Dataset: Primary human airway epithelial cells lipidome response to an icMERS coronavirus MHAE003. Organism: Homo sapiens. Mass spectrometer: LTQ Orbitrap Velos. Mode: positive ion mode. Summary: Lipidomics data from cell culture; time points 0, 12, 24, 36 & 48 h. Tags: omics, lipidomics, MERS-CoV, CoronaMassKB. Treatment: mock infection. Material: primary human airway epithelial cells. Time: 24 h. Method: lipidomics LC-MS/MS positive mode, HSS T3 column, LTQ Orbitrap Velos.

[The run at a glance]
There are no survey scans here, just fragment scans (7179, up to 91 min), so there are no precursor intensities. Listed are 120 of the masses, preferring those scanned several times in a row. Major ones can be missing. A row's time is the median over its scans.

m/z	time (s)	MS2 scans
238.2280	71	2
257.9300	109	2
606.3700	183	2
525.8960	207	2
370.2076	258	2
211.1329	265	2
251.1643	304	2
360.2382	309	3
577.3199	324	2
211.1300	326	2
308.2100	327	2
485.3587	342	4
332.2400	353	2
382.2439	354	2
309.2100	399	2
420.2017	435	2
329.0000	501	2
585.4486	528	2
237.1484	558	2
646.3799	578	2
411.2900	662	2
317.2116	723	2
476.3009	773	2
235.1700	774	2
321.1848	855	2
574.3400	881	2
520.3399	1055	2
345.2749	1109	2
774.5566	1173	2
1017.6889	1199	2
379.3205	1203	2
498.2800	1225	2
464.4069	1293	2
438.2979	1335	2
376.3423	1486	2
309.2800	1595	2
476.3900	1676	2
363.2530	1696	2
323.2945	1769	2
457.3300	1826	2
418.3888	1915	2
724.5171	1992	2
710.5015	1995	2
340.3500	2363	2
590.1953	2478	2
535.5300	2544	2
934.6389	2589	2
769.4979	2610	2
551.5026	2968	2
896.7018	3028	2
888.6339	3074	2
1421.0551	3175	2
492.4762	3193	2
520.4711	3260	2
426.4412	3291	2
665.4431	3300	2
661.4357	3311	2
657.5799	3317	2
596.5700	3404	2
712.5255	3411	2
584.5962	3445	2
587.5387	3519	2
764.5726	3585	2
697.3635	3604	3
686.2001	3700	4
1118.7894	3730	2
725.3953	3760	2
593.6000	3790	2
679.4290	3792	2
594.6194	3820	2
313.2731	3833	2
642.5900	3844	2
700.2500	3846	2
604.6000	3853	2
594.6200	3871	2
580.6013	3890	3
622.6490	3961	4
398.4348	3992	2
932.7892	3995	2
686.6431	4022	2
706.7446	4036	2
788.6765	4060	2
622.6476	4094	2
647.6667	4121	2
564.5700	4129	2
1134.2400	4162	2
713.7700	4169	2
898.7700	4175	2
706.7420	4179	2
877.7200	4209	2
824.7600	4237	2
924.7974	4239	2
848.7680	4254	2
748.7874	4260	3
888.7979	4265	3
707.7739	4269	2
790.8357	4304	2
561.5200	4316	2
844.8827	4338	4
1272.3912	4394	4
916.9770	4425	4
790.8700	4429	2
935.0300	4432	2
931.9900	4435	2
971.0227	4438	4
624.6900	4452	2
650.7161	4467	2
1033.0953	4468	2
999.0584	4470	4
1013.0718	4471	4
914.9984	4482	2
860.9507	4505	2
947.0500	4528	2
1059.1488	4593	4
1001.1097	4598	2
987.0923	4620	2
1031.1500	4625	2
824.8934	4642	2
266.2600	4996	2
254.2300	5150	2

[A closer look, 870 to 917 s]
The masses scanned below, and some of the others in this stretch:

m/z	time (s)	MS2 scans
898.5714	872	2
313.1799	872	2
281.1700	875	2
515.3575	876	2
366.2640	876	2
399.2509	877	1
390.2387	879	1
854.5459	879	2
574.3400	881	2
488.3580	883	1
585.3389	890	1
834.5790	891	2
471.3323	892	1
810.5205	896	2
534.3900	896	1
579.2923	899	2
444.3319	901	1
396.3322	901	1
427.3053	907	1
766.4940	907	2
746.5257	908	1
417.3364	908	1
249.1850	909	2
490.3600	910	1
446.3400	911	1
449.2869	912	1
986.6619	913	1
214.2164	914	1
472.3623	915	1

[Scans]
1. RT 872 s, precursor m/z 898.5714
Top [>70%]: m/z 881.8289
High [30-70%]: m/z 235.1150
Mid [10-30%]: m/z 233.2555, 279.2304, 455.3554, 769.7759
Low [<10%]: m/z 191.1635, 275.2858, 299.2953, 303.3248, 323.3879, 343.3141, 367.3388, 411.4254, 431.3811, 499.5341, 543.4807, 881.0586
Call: Ion formula C44H84NO17+; adduct and structure open. A better scan would help confirm this. Some main peaks are unassigned, so the spectrum may be mixed.

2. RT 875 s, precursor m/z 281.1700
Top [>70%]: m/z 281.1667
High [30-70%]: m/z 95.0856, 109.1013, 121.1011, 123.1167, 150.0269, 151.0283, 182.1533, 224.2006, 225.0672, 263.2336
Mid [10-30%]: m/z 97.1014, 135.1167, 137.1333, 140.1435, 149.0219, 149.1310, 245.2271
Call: Small ions: 135.1167 C10H15+, 123.1167 C9H15+, 121.1011 C9H13+, 109.1013 C8H13+, 95.0856 C7H11+.

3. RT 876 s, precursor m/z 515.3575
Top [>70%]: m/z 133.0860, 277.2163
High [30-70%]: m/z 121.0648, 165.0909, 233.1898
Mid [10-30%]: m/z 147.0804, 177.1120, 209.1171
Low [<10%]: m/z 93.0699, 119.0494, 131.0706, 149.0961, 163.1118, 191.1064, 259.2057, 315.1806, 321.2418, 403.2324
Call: Assigned product ions: 277.2163 C18H29O2+, 233.1898 C16H25O+, 165.0909 C10H13O2+, 121.0648 C8H9O+. Tentatively CC(C)(C)CC(C)(C)c1ccc(OCCOCCOCCOCCOCCOCCOCCO)cc1 (C28H50O8, [M+H]+). (p = 0.67).
Structure candidates for C28H50O8 [M+H]+, most likely first:
0.67 CC(C)(C)CC(C)(C)c1ccc(OCCOCCOCCOCCOCCOCCOCCO)cc1
0.03 CCCCCCCCc1ccc(OCCOCCOCCOCCOCCOCCOCCO)cc1
0.30 none of these

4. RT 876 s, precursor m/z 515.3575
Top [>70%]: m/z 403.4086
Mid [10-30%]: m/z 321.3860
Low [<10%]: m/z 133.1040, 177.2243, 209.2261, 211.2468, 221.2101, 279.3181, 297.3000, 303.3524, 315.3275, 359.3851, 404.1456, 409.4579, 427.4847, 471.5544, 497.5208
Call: Ion formula C28H51O8+; adduct and structure open. A better scan would help confirm this. Some main peaks are unassigned, so the spectrum may be mixed.

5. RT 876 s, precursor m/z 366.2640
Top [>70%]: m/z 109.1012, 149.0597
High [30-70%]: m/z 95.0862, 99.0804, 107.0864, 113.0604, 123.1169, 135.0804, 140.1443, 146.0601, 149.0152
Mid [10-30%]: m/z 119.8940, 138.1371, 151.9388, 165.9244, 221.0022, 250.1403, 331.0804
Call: Fragment formulas: 149.0597 C9H9O2+, 123.1169 C9H15+, 109.1012 C8H13+, 95.0862 C7H11+. Ion formula probably C21H36NO4+. (p = 0.70).
Structure candidates for C21H32O4 [M+NH4]+, most likely first:
0.16 COC(=O)C1(C)CCCC2(C)C1CCC1=CC3(C(C)C)CCC12OO3
0.84 none of these

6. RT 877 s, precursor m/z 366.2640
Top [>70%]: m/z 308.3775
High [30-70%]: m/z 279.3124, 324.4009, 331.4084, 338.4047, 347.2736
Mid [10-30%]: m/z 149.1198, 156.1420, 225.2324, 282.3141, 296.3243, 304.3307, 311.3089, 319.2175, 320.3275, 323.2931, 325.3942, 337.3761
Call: Ion formula probably C21H36NO4+. A better scan would help confirm this. Some main peaks are unassigned, so the spectrum may be mixed.

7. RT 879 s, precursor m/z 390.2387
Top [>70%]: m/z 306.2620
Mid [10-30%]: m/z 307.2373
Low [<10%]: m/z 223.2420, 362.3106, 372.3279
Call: Ion formula probably C21H32N3O4+. This ion alone may not settle the call. Some main peaks are unassigned, so the spectrum may be mixed.

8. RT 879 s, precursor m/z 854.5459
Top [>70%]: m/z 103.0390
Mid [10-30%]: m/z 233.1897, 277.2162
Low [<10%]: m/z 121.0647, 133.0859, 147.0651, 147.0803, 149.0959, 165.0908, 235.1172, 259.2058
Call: Tentatively CCCCCCCCc1ccc(OCCOCCOCCOCCOCCOCCOCCOCCOCCOCCOCCOCCOCCOCC(=O)O)cc1 or a related isomer (C42H76O16, [M+NH4]+). (p = 0.51)

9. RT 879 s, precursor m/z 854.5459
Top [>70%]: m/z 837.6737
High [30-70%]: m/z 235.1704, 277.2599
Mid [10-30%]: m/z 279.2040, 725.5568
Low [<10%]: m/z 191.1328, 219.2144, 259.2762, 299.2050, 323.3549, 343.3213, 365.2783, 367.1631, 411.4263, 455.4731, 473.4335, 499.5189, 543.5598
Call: Ion formula C42H80NO16+; adduct and structure open. A better scan would help confirm this. Some main peaks are unassigned, so the spectrum may be mixed.

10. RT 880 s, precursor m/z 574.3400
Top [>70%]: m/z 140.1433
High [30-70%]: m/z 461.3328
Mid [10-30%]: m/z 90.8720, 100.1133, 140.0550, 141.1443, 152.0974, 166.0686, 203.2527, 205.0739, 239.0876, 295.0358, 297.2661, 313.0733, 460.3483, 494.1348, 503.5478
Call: Small ions: 140.1433 C9H18N+. Tentative formulas, best first: C29H52NO8S+, score 0.10.

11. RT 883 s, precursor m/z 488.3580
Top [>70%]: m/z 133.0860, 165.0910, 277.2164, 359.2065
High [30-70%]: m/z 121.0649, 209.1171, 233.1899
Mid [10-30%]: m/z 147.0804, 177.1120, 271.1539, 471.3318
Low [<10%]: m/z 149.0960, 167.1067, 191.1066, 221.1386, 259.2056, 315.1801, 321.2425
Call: Losses from the precursor: NH3 to 471.3318. Fragment formulas: 359.2065 C18H31O7+, 165.0910 C10H13O2+. Likely CC(C)(C)CC(C)(C)c1ccc(OCCOCCOCCOCCOCCOCCO)cc1 (C26H46O7, [M+NH4]+). (p = 0.73).
Structure candidates for C26H46O7 [M+NH4]+, most likely first:
0.73 CC(C)(C)CC(C)(C)c1ccc(OCCOCCOCCOCCOCCOCCO)cc1
0.27 none of these

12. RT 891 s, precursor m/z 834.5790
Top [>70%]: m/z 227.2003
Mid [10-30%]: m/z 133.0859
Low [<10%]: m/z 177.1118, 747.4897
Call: Fragment formulas: 227.2003 C14H27O2+, 133.0859 C6H13O3+. Tentatively CCCCCCCCCCCC(=O)OCCOCCOCCOCCOCCOCCOCCOCCOCCOCCOCCOCCOCCOCCO or a related isomer (C40H80O16, [M+NH4]+). (p = 0.51)

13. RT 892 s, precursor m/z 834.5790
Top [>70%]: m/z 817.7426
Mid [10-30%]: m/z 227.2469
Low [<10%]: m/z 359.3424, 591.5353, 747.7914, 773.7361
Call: Ion formula probably C40H84NO16+. A better scan would help confirm this. Some main peaks are unassigned, so the spectrum may be mixed.

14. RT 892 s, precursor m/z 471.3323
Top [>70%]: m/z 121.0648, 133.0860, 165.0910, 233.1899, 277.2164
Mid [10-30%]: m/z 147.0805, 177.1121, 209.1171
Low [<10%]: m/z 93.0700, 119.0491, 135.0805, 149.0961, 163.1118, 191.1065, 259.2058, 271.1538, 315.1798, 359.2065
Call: Fragment formulas: 277.2164 C18H29O2+, 165.0910 C10H13O2+, 121.0648 C8H9O+. Tentatively CC(C)(C)CC(C)(C)c1ccc(OCCOCCOCCOCCOCCOCCO)cc1 (C26H46O7, [M+H]+). (p = 0.67).
Structure candidates for C26H46O7 [M+H]+, most likely first:
0.67 CC(C)(C)CC(C)(C)c1ccc(OCCOCCOCCOCCOCCOCCO)cc1
0.33 none of these

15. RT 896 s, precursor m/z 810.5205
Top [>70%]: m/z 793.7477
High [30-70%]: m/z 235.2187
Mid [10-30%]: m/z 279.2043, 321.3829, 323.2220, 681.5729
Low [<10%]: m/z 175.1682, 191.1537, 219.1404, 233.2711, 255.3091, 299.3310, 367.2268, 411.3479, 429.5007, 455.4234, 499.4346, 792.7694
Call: Ion formula C40H76NO15+; adduct and structure open. A better scan would help confirm this. Some main peaks are unassigned, so the spectrum may be mixed.

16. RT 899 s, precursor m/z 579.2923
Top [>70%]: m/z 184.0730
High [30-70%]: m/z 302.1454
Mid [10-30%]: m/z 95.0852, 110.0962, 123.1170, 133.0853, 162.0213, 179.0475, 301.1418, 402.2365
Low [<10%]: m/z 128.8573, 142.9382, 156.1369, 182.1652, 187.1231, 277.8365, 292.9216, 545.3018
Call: Small ions: 123.1170 C9H15+, 110.0962 C7H12N+, 95.0852 C7H11+.

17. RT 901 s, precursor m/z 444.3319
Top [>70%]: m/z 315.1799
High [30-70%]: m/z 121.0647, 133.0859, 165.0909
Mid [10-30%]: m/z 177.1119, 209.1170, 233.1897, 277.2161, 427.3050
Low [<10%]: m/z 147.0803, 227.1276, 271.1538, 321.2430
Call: Losses from the precursor: NH3 to 427.3050. Likely CC(C)(C)CC(C)(C)c1ccc(OCCOCCOCCOCCOCCO)cc1 (C24H42O6, [M+NH4]+). (p = 0.71). Likely class: Benzene and substituted derivatives.
Structure candidates for C24H42O6 [M+NH4]+, most likely first:
0.71 CC(C)(C)CC(C)(C)c1ccc(OCCOCCOCCOCCOCCO)cc1
0.04 CCCCCC(C)(C)c1ccc(OCCOCCOCCOCCOCCO)cc1
0.25 none of these

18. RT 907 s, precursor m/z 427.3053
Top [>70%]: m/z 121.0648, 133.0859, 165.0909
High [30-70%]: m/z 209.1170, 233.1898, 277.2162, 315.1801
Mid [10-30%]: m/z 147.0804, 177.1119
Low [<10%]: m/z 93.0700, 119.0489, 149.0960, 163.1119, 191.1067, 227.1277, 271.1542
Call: Tentatively CC(C)(C)CC(C)(C)c1ccc(OCCOCCOCCOCCOCCO)cc1 (C24H42O6, [M+H]+). (p = 0.69).
Structure candidates for C24H42O6 [M+H]+, most likely first:
0.69 CC(C)(C)CC(C)(C)c1ccc(OCCOCCOCCOCCOCCO)cc1
0.04 CCCCCC(C)(C)c1ccc(OCCOCCOCCOCCOCCO)cc1
0.27 none of these

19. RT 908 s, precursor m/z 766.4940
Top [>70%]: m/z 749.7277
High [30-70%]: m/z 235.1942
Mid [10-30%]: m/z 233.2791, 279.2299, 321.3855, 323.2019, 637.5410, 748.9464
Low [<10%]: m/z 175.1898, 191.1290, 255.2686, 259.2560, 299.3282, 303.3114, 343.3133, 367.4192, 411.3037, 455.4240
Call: Ion formula C38H72NO14+; adduct and structure open. A better scan would help confirm this. Some main peaks are unassigned, so the spectrum may be mixed.

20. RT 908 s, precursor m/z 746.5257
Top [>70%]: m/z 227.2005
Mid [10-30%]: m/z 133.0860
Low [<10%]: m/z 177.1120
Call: Tentatively CCCCCCCCCCCC(=O)OCCOCCOCCOCCOCCOCCOCCOCCOCCOCCOCCOCCO or a related isomer (C36H72O14, [M+NH4]+). (p = 0.51)

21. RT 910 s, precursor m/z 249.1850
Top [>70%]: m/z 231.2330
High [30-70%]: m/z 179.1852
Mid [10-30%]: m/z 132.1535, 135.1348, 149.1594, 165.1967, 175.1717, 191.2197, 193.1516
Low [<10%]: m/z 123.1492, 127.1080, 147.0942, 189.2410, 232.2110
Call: Ion formula C16H25O2+; adduct and structure open. A better scan would help confirm this. Some main peaks are unassigned, so the spectrum may be mixed.

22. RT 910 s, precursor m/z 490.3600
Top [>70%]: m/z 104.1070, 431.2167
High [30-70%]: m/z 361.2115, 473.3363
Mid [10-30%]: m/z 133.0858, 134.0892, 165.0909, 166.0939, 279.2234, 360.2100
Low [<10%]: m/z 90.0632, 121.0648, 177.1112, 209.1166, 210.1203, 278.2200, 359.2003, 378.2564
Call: Losses from the precursor: NH3 to 473.3363. Small ions: 104.1070 C5H14NO+. Often a marker: 104.1070 (choline); isomers are possible.

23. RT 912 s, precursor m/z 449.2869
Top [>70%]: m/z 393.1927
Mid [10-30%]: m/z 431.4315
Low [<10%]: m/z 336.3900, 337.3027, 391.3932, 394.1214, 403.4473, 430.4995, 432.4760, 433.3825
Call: Ion formula C24H42NaO6+; adduct and structure open. This ion alone may not settle the call.

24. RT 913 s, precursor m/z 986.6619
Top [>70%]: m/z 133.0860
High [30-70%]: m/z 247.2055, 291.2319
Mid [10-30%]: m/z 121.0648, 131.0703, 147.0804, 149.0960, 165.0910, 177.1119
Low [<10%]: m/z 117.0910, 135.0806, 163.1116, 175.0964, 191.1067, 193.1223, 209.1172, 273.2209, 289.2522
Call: Tentatively CCCCCCCCCc1ccc(OCCOCCOCCOCCOCCOCCOCCOCCOCCOCCOCCOCCOCCOCCOCCOCCOCCO)cc1 (C49H92O18, [M+NH4]+). (p = 0.60).
Structure candidates for C49H92O18 [M+NH4]+, most likely first:
0.60 CCCCCCCCCc1ccc(OCCOCCOCCOCCOCCOCCOCCOCCOCCOCCOCCOCCOCCOCCOCCOCCOCCO)cc1
0.40 none of these

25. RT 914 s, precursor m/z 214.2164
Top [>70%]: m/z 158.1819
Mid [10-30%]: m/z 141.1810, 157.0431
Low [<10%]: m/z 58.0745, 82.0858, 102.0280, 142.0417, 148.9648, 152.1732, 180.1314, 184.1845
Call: Ion formula probably C13H28NO+. A better scan would help confirm this. Some main peaks are unassigned, so the spectrum may be mixed.

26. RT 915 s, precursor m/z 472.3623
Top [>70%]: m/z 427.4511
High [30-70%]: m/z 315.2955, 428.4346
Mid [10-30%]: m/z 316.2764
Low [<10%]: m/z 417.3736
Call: Ion formula probably C26H50NO6+. A better scan would help confirm this. Some main peaks are unassigned, so the spectrum may be mixed.

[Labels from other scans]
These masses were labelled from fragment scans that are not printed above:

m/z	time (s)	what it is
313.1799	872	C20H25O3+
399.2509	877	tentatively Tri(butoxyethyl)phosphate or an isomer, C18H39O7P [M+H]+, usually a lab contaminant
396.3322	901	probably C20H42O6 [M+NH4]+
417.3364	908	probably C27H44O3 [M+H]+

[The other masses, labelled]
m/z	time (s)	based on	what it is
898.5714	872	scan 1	probably C44H84NO17+ (the spectrum may be mixed), in a PEG-type series, so probably a contaminant
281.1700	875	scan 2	unassigned
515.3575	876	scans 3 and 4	tentatively CC(C)(C)CC(C)(C)c1ccc(OCCOCCOCCOCCOCCOCCOCCO)cc1, C28H50O8 [M+H]+, usually a lab contaminant
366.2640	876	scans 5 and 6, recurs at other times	tentatively C21H36NO4+ (perhaps background, or a peak's tail)
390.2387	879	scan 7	tentatively C21H32N3O4+ (the spectrum may be mixed)
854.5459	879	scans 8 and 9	tentatively CCCCCCCCc1ccc(OCCOCCOCCOCCOCCOCCOCCOCCOCCOCCOCCOCCOCCOCC(=O)O)cc1 or an isomer, C42H76O16 [M+NH4]+, usually a lab contaminant
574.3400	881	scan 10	unassigned
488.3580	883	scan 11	likely CC(C)(C)CC(C)(C)c1ccc(OCCOCCOCCOCCOCCOCCO)cc1, C26H46O7 [M+NH4]+, usually a lab contaminant
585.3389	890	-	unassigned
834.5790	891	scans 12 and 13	tentatively CCCCCCCCCCCC(=O)OCCOCCOCCOCCOCCOCCOCCOCCOCCOCCOCCOCCOCCOCCO or an isomer, C40H80O16 [M+NH4]+, usually a lab contaminant
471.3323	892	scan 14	tentatively CC(C)(C)CC(C)(C)c1ccc(OCCOCCOCCOCCOCCOCCO)cc1, C26H46O7 [M+H]+, usually a lab contaminant
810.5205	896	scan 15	probably C40H76NO15+ (the spectrum may be mixed), in a PEG-type series, so probably a contaminant
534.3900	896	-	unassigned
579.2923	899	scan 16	unassigned
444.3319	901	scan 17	likely CC(C)(C)CC(C)(C)c1ccc(OCCOCCOCCOCCOCCO)cc1, C24H42O6 [M+NH4]+, usually a lab contaminant
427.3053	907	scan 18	tentatively CC(C)(C)CC(C)(C)c1ccc(OCCOCCOCCOCCOCCO)cc1, C24H42O6 [M+H]+, usually a lab contaminant
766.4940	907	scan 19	probably C38H72NO14+ (the spectrum may be mixed), in a PEG-type series, so probably a contaminant
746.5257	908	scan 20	tentatively CCCCCCCCCCCC(=O)OCCOCCOCCOCCOCCOCCOCCOCCOCCOCCOCCOCCO or an isomer, C36H72O14 [M+NH4]+, usually a lab contaminant
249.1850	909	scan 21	probably C16H25O2+ (the spectrum may be mixed)
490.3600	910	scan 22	unassigned
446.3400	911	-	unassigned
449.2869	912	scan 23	probably C24H42NaO6+
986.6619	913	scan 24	tentatively CCCCCCCCCc1ccc(OCCOCCOCCOCCOCCOCCOCCOCCOCCOCCOCCOCCOCCOCCOCCOCCOCCO)cc1, C49H92O18 [M+NH4]+, usually a lab contaminant
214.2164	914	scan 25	tentatively C13H28NO+ (the spectrum may be mixed)
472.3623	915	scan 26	tentatively C26H50NO6+ (the spectrum may be mixed)